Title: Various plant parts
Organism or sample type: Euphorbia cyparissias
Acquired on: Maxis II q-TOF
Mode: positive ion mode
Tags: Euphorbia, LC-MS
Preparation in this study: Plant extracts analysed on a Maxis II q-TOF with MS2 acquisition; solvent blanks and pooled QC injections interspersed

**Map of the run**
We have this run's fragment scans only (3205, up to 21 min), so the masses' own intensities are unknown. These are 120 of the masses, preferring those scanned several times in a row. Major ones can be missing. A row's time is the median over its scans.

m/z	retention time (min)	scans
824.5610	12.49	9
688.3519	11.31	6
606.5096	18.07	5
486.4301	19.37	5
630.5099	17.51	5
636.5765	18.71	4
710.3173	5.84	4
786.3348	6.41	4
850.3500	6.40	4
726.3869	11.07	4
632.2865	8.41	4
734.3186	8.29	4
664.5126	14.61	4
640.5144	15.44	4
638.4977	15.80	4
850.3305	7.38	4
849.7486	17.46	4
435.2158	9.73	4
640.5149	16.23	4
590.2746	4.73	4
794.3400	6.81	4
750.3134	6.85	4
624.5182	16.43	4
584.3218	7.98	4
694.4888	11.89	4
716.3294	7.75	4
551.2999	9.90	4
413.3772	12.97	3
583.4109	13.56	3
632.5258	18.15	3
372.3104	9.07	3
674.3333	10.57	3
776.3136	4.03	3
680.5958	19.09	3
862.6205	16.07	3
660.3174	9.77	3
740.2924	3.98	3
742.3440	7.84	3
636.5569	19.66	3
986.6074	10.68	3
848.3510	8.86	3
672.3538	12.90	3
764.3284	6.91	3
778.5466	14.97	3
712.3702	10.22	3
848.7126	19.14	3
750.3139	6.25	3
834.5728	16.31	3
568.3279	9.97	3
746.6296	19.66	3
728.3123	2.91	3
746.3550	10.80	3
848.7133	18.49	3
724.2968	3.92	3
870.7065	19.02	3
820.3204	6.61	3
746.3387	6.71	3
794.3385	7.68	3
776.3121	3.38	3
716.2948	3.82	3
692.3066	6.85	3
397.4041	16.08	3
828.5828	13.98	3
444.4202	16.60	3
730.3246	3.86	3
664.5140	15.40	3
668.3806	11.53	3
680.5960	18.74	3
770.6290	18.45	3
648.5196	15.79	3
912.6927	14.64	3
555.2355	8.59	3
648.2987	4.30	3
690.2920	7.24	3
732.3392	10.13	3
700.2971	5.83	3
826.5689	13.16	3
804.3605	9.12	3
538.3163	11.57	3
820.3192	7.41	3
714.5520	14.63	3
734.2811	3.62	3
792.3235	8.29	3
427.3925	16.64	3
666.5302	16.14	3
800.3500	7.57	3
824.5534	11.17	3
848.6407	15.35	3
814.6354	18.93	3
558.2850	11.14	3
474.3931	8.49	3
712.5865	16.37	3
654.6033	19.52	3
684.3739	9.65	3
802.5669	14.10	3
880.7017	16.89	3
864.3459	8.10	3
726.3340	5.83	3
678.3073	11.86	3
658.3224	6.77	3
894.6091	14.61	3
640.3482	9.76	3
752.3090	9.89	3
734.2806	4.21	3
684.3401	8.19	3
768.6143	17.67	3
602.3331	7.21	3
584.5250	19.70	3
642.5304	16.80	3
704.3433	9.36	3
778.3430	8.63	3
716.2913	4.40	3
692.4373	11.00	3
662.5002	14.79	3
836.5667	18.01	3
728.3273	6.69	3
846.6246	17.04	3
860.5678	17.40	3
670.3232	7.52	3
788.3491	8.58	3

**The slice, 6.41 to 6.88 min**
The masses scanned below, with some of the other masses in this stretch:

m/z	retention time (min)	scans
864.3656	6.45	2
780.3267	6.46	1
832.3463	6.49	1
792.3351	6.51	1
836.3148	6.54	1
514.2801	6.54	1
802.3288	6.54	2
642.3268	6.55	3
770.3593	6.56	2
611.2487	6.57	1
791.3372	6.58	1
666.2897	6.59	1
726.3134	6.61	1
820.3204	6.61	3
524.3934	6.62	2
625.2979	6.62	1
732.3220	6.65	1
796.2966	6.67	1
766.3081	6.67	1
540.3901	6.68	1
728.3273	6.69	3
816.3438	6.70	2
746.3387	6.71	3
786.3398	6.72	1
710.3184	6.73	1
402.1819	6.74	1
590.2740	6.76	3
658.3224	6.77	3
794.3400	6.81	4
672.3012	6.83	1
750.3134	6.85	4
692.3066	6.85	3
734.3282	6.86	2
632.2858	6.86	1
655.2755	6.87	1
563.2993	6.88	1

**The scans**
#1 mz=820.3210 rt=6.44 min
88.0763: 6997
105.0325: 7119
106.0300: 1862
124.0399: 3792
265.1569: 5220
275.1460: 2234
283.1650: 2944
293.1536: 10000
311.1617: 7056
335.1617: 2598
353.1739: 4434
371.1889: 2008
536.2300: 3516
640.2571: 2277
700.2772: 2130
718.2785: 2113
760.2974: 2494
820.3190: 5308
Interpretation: Best ion formula, uncertain: C43H50NO15+. A better scan would help confirm this.
Fragment ions:
  88.0763 C4H10NO+
  105.0325 C7H5O+
  106.0300 C6H4NO+
  124.0399 C6H6NO2+
  265.1569 C19H21O+
  293.1536 C20H21O2+
  311.1617 C20H23O3+
  335.1617 C22H23O3+
  353.1739 C22H25O4+
  371.1889 C15H31O10+
  700.2772 C39H42NO11+
  718.2785 C36H46O15+•
  760.2974 C41H46NO13+ (C2H4O2 lost)
  820.3190 precursor

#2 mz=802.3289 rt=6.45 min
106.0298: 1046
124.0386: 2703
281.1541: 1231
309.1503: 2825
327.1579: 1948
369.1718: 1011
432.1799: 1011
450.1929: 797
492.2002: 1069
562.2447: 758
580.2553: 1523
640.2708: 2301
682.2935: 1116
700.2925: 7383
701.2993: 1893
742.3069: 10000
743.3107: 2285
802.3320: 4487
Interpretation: C40H52NO16+; most likely C40H51NO16 as [M+H]+. No structure assigned.
Fragment ions:
  106.0298 C6H4NO+
  124.0386 C6H6NO2+
  281.1541 C19H21O2+
  309.1503 C20H21O3+
  327.1579 C20H23O4+
  432.1799 C26H26NO5+
  450.1929 C26H28NO6+
  492.2002 C28H30NO7+
  562.2447 C32H36NO8+
  682.2935 C37H46O12+•
  700.2925 C36H46NO13+
  742.3069 C38H48NO14+ (C2H4O2 lost)
  802.3320 precursor

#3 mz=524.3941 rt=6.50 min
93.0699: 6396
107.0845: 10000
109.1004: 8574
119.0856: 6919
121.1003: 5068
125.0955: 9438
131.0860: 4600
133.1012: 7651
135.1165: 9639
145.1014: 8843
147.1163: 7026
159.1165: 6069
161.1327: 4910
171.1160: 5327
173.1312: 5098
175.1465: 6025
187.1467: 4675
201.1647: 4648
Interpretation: Ion formula C30H54NO6+; adduct and structure open.
Fragment ions:
  93.0699 C7H9+
  107.0845 C8H11+
  109.1004 C8H13+
  119.0856 C9H11+
  121.1003 C9H13+
  125.0955 C8H13O+
  131.0860 C10H11+
  133.1012 C10H13+
  135.1165 C10H15+
  145.1014 C11H13+
  147.1163 C11H15+
  159.1165 C12H15+
  161.1327 C12H17+
  171.1160 C13H15+
  173.1312 C13H17+
  187.1467 C14H19+
  201.1647 C15H21+

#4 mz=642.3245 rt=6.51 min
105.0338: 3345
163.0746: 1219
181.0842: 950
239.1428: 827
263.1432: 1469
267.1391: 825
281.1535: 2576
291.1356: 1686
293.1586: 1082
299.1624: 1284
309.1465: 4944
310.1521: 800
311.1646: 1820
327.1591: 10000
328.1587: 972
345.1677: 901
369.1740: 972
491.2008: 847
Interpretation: C35H48NO10+; most likely C35H44O10 as [M+NH4]+. No structure assigned. Class: Prenol lipids.
Fragment ions:
  105.0338 C7H5O+
  163.0746 C10H11O2+
  239.1428 C17H19O+
  263.1432 C19H19O+
  267.1391 C18H19O2+
  281.1535 C19H21O2+
  293.1586 C13H25O7+
  299.1624 C19H23O3+
  309.1465 C20H21O3+
  311.1646 C20H23O3+
  327.1591 C20H23O4+
  328.1587 C12H26NO9+
  345.1677 C20H25O5+
  369.1740 C15H29O10+

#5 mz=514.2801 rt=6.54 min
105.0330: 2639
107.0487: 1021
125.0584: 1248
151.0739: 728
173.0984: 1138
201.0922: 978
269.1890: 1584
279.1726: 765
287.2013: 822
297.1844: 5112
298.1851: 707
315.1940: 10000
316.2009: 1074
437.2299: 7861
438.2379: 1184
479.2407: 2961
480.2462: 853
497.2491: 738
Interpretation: C29H40NO7+; most likely C29H36O7 as [M+NH4]+. No structure assigned.
Fragment ions:
  105.0330 C7H5O+
  107.0487 C7H7O+
  125.0584 C7H9O2+
  201.0922 C13H13O2+
  269.1890 C19H25O+
  279.1726 C20H23O+
  287.2013 C19H27O2+
  297.1844 C20H25O2+
  315.1940 C20H27O3+
  316.2009 C20H28O3+•
  437.2299 C27H33O5+ (C2H7NO2 lost)
  438.2379 C27H34O5+•
  479.2407 C29H35O6+ (H2O + NH3 lost)

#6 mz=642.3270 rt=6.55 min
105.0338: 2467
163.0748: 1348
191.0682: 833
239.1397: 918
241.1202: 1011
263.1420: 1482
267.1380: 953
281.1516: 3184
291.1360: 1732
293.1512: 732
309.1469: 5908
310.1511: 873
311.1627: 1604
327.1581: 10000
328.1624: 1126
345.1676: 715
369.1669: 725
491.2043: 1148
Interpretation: C35H48NO10+; most likely C35H44O10 as [M+NH4]+. No structure assigned. Class: Prenol lipids.
Fragment ions:
  105.0338 C7H5O+
  163.0748 C10H11O2+
  263.1420 C19H19O+
  267.1380 C18H19O2+
  281.1516 C19H21O2+
  291.1360 C20H19O2+
  309.1469 C20H21O3+
  311.1627 C20H23O3+
  327.1581 C20H23O4+
  345.1676 C20H25O5+
  369.1669 C22H25O5+

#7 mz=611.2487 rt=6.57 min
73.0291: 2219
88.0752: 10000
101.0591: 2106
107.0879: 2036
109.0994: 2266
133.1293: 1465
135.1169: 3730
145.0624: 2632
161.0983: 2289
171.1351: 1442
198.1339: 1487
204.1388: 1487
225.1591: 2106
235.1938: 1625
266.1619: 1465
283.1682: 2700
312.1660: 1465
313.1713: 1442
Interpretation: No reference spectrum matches. Formula: undetermined. By mass alone: 135.1169 C10H15+, 88.0752 C4H10NO+, 73.0291 C3H5O2+.

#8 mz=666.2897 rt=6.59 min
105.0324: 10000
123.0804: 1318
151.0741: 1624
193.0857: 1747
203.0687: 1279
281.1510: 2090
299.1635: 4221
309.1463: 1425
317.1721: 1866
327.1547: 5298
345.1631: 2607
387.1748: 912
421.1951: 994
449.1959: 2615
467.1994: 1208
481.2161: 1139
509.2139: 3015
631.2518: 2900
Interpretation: Ion formula C36H44NO11+; adduct and structure open.
Fragment ions:
  105.0324 C7H5O+
  123.0804 C8H11O+
  151.0741 C9H11O2+
  193.0857 C11H13O3+
  203.0687 C12H11O3+
  299.1635 C19H23O3+
  309.1463 C20H21O3+
  345.1631 C27H21+
  449.1959 C27H29O6+
  509.2139 C29H33O8+
  631.2518 C36H39O10+ (H2O + NH3 lost)

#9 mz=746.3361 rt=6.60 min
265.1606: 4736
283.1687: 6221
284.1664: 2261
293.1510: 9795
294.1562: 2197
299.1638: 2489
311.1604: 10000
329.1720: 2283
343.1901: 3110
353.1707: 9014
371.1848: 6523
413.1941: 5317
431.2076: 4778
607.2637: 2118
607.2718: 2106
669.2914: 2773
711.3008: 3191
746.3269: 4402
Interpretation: Ion formula C38H52NO14+; adduct and structure open.
Fragment ions:
  265.1606 C19H21O+
  283.1687 C19H23O2+
  284.1664 C18H22NO2+
  299.1638 C19H23O3+
  343.1901 C21H27O4+
  371.1848 C22H27O5+
  413.1941 C24H29O6+
  431.2076 C24H31O7+
  607.2637 C30H41NO12+•
  607.2718 C31H43O12+
  669.2914 C36H45O12+ (C2H7NO2 lost)
  711.3008 C38H47O13+ (H2O + NH3 lost)

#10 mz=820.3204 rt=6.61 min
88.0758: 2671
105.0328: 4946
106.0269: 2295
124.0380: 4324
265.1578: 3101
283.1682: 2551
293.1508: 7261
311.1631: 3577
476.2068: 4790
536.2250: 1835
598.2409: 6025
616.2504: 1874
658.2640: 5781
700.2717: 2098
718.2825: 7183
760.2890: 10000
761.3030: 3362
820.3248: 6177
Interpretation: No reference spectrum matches. Formula: undetermined. By mass alone: 88.0758 C4H10NO+.

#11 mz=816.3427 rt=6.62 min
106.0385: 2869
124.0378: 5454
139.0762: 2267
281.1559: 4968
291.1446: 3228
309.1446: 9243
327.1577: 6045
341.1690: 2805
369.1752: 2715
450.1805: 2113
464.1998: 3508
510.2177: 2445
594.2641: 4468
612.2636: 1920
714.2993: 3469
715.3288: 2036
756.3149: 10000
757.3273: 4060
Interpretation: Best ion formula, uncertain: C41H54NO16+.
Fragment ions:
  139.0762 C8H11O2+
  291.1446 C13H23O7+
  327.1577 C20H23O4+
  369.1752 C15H29O10+
  450.1805 C15H32NO14+
  464.1998 C16H34NO14+
  510.2177 C21H36NO13+
  594.2641 C30H42O12+•
  612.2636 C29H42NO13+
  714.2993 C33H48NO16+
  715.3288 C38H51O13+
  757.3273 C39H51NO14+•

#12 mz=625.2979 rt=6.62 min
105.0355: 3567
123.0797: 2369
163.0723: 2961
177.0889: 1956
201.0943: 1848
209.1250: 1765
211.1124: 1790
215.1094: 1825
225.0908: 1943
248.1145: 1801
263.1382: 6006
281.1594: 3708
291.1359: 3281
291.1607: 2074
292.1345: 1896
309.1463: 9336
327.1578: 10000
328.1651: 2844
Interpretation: Comes out with scan 4, and together they fit one molecule, C35H44O10, as [M+NH4]+ there and [M+H]+ here. So this ion is probably C35H45O10+.
Fragment ions:
  123.0797 C8H11O+
  211.1124 C15H15O+
  225.0908 C15H13O2+
  281.1594 C12H25O7+
  291.1359 C20H19O2+
  291.1607 C17H23O4+
  309.1463 C20H21O3+
  327.1578 C20H23O4+
  328.1651 C20H24O4+•

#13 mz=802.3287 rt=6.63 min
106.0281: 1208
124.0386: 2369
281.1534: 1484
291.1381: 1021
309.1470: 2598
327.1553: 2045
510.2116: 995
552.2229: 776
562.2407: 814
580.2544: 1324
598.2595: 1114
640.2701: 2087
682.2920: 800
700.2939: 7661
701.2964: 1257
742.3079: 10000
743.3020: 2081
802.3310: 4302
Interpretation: C40H52NO16+; most likely C40H51NO16 as [M+H]+. No structure assigned.
Fragment ions:
  106.0281 C6H4NO+
  124.0386 C6H6NO2+
  281.1534 C19H21O2+
  291.1381 C20H19O2+
  309.1470 C20H21O3+
  510.2116 C28H32NO8+
  552.2229 C30H34NO9+
  580.2544 C32H38NO9+
  598.2595 C29H42O13+•
  700.2939 C36H46NO13+
  742.3079 C38H48NO14+ (C2H4O2 lost)
  802.3310 precursor

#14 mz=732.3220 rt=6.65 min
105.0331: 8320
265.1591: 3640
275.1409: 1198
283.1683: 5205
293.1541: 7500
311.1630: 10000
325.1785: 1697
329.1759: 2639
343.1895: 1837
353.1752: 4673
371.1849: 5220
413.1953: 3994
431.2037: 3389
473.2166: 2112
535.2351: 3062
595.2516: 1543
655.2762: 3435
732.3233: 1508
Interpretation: Ion formula C37H50NO14+; adduct and structure open.
Fragment ions:
  105.0331 C7H5O+
  265.1591 C19H21O+
  275.1409 C20H19O+
  283.1683 C19H23O2+
  293.1541 C20H21O2+
  311.1630 C20H23O3+
  325.1785 C21H25O3+
  329.1759 C20H25O4+
  343.1895 C21H27O4+
  353.1752 C22H25O4+
  371.1849 C22H27O5+
  413.1953 C24H29O6+
  431.2037 C24H31O7+
  473.2166 C26H33O8+
  595.2516 C33H39O10+
  655.2762 C35H43O12+ (C2H7NO2 lost)
  732.3233 precursor

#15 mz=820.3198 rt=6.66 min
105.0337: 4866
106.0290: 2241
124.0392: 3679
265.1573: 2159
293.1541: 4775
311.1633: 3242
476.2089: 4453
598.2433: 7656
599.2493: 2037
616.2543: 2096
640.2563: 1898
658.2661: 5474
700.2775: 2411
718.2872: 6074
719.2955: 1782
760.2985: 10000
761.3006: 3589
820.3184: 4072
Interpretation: C43H50NO15+; most likely C43H49NO15 as [M+H]+. No structure assigned.
Fragment ions:
  105.0337 C7H5O+
  106.0290 C6H4NO+
  124.0392 C6H6NO2+
  265.1573 C19H21O+
  293.1541 C20H21O2+
  311.1633 C20H23O3+
  598.2433 C35H36NO8+
  616.2543 C35H38NO9+
  640.2563 C37H38NO9+
  658.2661 C37H40NO10+
  700.2775 C39H42NO11+
  718.2872 C39H44NO12+
  760.2985 C41H46NO13+ (C2H4O2 lost)
  820.3184 precursor

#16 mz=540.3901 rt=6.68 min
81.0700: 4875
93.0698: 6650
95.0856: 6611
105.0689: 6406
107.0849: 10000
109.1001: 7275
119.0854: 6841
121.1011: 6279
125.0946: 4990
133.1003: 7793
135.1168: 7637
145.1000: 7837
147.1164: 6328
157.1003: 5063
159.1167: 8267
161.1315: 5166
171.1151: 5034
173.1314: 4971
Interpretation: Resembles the [M+NH4]+ spectrum of a known compound (C=C1C(OC2OCC(O)C(O)C2O)CC2C(C)(C)C(O)CCC2(C)C1CCC(C)=CCO, m/z 472.3269); the precursor differs by +C5H8. That gives C30H50O7 ([M+NH4]+). The scaffold is a hypothesis.
Fragment ions:
  81.0700 C6H9+
  93.0698 C7H9+
  95.0856 C7H11+
  105.0689 C8H9+
  107.0849 C8H11+
  109.1001 C8H13+
  119.0854 C9H11+
  121.1011 C9H13+
  133.1003 C10H13+
  135.1168 C10H15+
  145.1000 C11H13+
  147.1164 C11H15+
  157.1003 C12H13+
  159.1167 C12H15+
  161.1315 C12H17+
  173.1314 C13H17+

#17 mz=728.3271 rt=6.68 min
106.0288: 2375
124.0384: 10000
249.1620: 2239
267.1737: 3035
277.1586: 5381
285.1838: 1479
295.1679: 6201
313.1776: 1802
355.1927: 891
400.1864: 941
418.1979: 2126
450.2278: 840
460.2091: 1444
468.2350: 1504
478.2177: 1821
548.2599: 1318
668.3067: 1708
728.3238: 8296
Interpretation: Best ion formula, uncertain: C38H50NO13+.
Fragment ions:
  106.0288 C6H4NO+
  124.0384 C6H6NO2+
  249.1620 C19H21+
  267.1737 C19H23O+
  277.1586 C20H21O+
  285.1838 C19H25O2+
  295.1679 C20H23O2+
  313.1776 C20H25O3+
  450.2278 C27H32NO5+
  478.2177 C25H34O9+•
  668.3067 C36H46NO11+ (C2H4O2 lost)
  728.3238 precursor

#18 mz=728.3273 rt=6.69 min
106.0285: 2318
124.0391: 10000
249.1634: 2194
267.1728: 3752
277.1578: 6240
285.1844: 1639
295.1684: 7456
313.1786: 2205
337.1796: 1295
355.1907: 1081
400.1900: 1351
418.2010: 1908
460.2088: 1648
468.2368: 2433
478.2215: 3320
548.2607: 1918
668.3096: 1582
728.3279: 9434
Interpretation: Best ion formula, uncertain: C38H50NO13+.
Fragment ions:
  106.0285 C6H4NO+
  124.0391 C6H6NO2+
  249.1634 C19H21+
  267.1728 C19H23O+
  277.1578 C20H21O+
  285.1844 C19H25O2+
  295.1684 C20H23O2+
  313.1786 C20H25O3+
  337.1796 C22H25O3+
  355.1907 C22H27O4+
  400.1900 C26H26NO3+
  418.2010 C26H28NO4+
  468.2368 C27H34NO6+
  478.2215 C28H32NO6+
  668.3096 C36H46NO11+ (C2H4O2 lost)
  728.3279 precursor

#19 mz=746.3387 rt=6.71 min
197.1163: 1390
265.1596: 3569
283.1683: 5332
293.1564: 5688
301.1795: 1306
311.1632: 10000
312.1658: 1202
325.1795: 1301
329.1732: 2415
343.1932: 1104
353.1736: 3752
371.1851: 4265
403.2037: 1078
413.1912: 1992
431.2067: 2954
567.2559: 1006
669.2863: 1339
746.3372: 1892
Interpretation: C38H52NO14+; most likely C38H48O14 as [M+NH4]+. No structure assigned.
Fragment ions:
  197.1163 C11H17O3+
  265.1596 C19H21O+
  283.1683 C19H23O2+
  301.1795 C19H25O3+
  311.1632 C20H23O3+
  325.1795 C21H25O3+
  329.1732 C20H25O4+
  343.1932 C24H25NO+•
  353.1736 C22H25O4+
  371.1851 C22H27O5+
  403.2037 C30H27O+
  431.2067 C24H31O7+
  567.2559 C32H39O9+
  669.2863 C36H45O12+ (C2H7NO2 lost)
  746.3372 precursor

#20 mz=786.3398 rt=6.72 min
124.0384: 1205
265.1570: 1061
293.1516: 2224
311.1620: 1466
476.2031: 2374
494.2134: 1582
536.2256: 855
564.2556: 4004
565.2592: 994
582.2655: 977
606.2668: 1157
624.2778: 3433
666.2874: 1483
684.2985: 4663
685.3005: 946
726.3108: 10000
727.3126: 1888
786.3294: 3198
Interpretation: C40H52NO15+; most likely C40H51NO15 as [M+H]+. No structure assigned.
Fragment ions:
  124.0384 C6H6NO2+
  265.1570 C19H21O+
  293.1516 C20H21O2+
  311.1620 C20H23O3+
  536.2256 C30H34NO8+
  624.2778 C34H42NO10+
  666.2874 C36H44NO11+
  684.2985 C36H46NO12+
  726.3108 C38H48NO13+ (C2H4O2 lost)
  786.3294 precursor
Chance of each structure for C40H51NO15 [M+H]+:
  Euphodendrophane F, (rel)-, CC(=O)OCC1=CC2C(OC(C)=O)C(C)(OC(C)=O)CC2(OC(C)=O)C(=O)C(C)C=CC(C)(C)C(OC(=O)c2cccnc2)C(OC(C)=O)C1OC(=O)C(C)C: 0.12
  none of these: 0.88

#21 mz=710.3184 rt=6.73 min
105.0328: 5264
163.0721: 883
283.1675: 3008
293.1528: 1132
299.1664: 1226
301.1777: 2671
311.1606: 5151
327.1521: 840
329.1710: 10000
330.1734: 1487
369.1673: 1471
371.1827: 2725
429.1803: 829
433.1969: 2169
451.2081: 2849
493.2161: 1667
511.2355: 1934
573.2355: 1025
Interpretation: Ion formula C38H48NO12+; adduct and structure open.
Fragment ions:
  105.0328 C7H5O+
  283.1675 C19H23O2+
  293.1528 C20H21O2+
  301.1777 C19H25O3+
  369.1673 C22H25O5+
  371.1827 C22H27O5+
  433.1969 C19H31NO10+•
  451.2081 C27H31O6+
  493.2161 C21H35NO12+•

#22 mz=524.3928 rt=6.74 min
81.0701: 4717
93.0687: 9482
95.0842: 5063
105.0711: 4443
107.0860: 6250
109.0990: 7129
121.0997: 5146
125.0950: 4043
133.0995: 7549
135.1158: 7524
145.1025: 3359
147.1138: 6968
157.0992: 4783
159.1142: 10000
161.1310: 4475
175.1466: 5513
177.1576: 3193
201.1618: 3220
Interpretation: Best ion formula, uncertain: C30H54NO6+. Another ion of the same compound would help confirm this.

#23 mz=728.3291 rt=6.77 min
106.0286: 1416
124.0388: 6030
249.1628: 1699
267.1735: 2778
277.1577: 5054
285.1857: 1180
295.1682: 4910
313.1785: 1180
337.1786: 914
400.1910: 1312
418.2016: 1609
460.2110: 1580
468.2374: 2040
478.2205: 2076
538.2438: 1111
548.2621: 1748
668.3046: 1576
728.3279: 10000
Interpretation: Best ion formula, uncertain: C38H50NO13+.
Fragment ions:
  106.0286 C6H4NO+
  124.0388 C6H6NO2+
  249.1628 C19H21+
  267.1735 C19H23O+
  277.1577 C20H21O+
  285.1857 C19H25O2+
  295.1682 C20H23O2+
  313.1785 C20H25O3+
  337.1786 C22H25O3+
  400.1910 C26H26NO3+
  418.2016 C26H28NO4+
  460.2110 C28H30NO5+
  468.2374 C27H34NO6+
  478.2205 C28H32NO6+
  538.2438 C30H36NO8+
  548.2621 C32H38NO7+
  668.3046 C36H46NO11+ (C2H4O2 lost)
  728.3279 precursor

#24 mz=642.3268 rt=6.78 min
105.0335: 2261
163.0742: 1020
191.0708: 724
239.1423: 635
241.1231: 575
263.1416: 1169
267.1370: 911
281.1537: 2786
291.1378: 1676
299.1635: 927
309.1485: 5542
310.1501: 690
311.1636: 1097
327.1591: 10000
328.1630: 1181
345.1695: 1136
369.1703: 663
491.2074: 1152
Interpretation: C35H48NO10+; most likely C35H44O10 as [M+NH4]+. No structure assigned. Class: Prenol lipids.
Fragment ions:
  105.0335 C7H5O+
  163.0742 C10H11O2+
  191.0708 C11H11O3+
  239.1423 C17H19O+
  241.1231 C16H17O2+
  263.1416 C19H19O+
  267.1370 C18H19O2+
  281.1537 C19H21O2+
  291.1378 C20H19O2+
  299.1635 C19H23O3+
  309.1485 C20H21O3+
  311.1636 C20H23O3+
  327.1591 C20H23O4+
  345.1695 C20H25O5+
  369.1703 C22H25O5+

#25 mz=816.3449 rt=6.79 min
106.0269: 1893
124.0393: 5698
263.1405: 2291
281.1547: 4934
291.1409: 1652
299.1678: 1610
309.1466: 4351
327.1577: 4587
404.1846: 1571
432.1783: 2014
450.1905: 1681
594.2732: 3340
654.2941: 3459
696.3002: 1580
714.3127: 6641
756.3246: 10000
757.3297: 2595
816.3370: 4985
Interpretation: Best ion formula, uncertain: C41H54NO16+.
Fragment ions:
  124.0393 C6H6NO2+
  281.1547 C19H21O2+
  309.1466 C20H21O3+
  327.1577 C20H23O4+
  404.1846 C25H26NO4+
  450.1905 C26H28NO6+
  696.3002 C37H46NO12+
  714.3127 C37H48NO13+
  756.3246 C39H50NO14+ (C2H4O2 lost)
  816.3370 precursor

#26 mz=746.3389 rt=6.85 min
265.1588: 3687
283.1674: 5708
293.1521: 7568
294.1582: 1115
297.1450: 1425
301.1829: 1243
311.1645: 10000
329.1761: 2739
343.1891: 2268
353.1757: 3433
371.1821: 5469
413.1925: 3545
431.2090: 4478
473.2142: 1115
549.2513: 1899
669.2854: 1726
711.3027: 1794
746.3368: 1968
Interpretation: Ion formula C38H52NO14+; adduct and structure open.
Fragment ions:
  265.1588 C19H21O+
  283.1674 C19H23O2+
  293.1521 C20H21O2+
  301.1829 C22H23N+•
  311.1645 C20H23O3+
  329.1761 C20H25O4+
  343.1891 C21H27O4+
  353.1757 C22H25O4+
  371.1821 C29H23+
  473.2142 C26H33O8+
  669.2854 C36H45O12+ (C2H7NO2 lost)
  711.3027 C38H47O13+ (H2O + NH3 lost)
  746.3368 precursor

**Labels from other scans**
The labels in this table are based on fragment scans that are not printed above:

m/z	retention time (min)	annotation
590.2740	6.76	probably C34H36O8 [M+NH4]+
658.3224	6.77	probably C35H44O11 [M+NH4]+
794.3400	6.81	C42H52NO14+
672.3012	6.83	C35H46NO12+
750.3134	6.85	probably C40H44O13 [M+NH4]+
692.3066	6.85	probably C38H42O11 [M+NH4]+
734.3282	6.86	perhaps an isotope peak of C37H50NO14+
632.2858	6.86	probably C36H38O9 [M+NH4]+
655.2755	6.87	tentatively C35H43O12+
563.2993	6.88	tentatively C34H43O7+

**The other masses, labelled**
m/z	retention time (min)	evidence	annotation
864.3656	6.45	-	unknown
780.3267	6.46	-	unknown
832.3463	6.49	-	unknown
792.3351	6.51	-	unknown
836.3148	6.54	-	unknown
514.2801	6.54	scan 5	probably C29H36O7 [M+NH4]+
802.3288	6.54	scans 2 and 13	probably C40H51NO16 [M+H]+
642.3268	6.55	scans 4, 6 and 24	probably C35H44O10 [M+NH4]+
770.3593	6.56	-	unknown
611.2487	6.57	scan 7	unknown
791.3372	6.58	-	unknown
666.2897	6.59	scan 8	C36H44NO11+
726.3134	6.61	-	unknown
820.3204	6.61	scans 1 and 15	probably C43H49NO15 [M+H]+
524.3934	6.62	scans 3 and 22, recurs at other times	C30H54NO6+ (perhaps background, or a peak's tail)
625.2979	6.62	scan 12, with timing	probably [M+H]+ of the molecule that gives 642.3268 (C35H44O10)
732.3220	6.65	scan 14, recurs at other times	C37H50NO14+ (perhaps background, or a peak's tail)
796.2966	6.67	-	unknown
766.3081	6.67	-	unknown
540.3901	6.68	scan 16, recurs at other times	probably C30H50O7 [M+NH4]+ (perhaps background, or a peak's tail)
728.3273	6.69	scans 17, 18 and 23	tentatively C38H50NO13+
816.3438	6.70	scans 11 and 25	tentatively C41H54NO16+
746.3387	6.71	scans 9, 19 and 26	probably C38H48O14 [M+NH4]+
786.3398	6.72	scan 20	probably C40H51NO15 [M+H]+
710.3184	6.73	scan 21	C38H48NO12+
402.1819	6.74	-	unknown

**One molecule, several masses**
- At 6.55 min, 2 masses probably come from one molecule, C35H44O10: 642.3268 [M+NH4]+ and 625.2979 [M+H]+.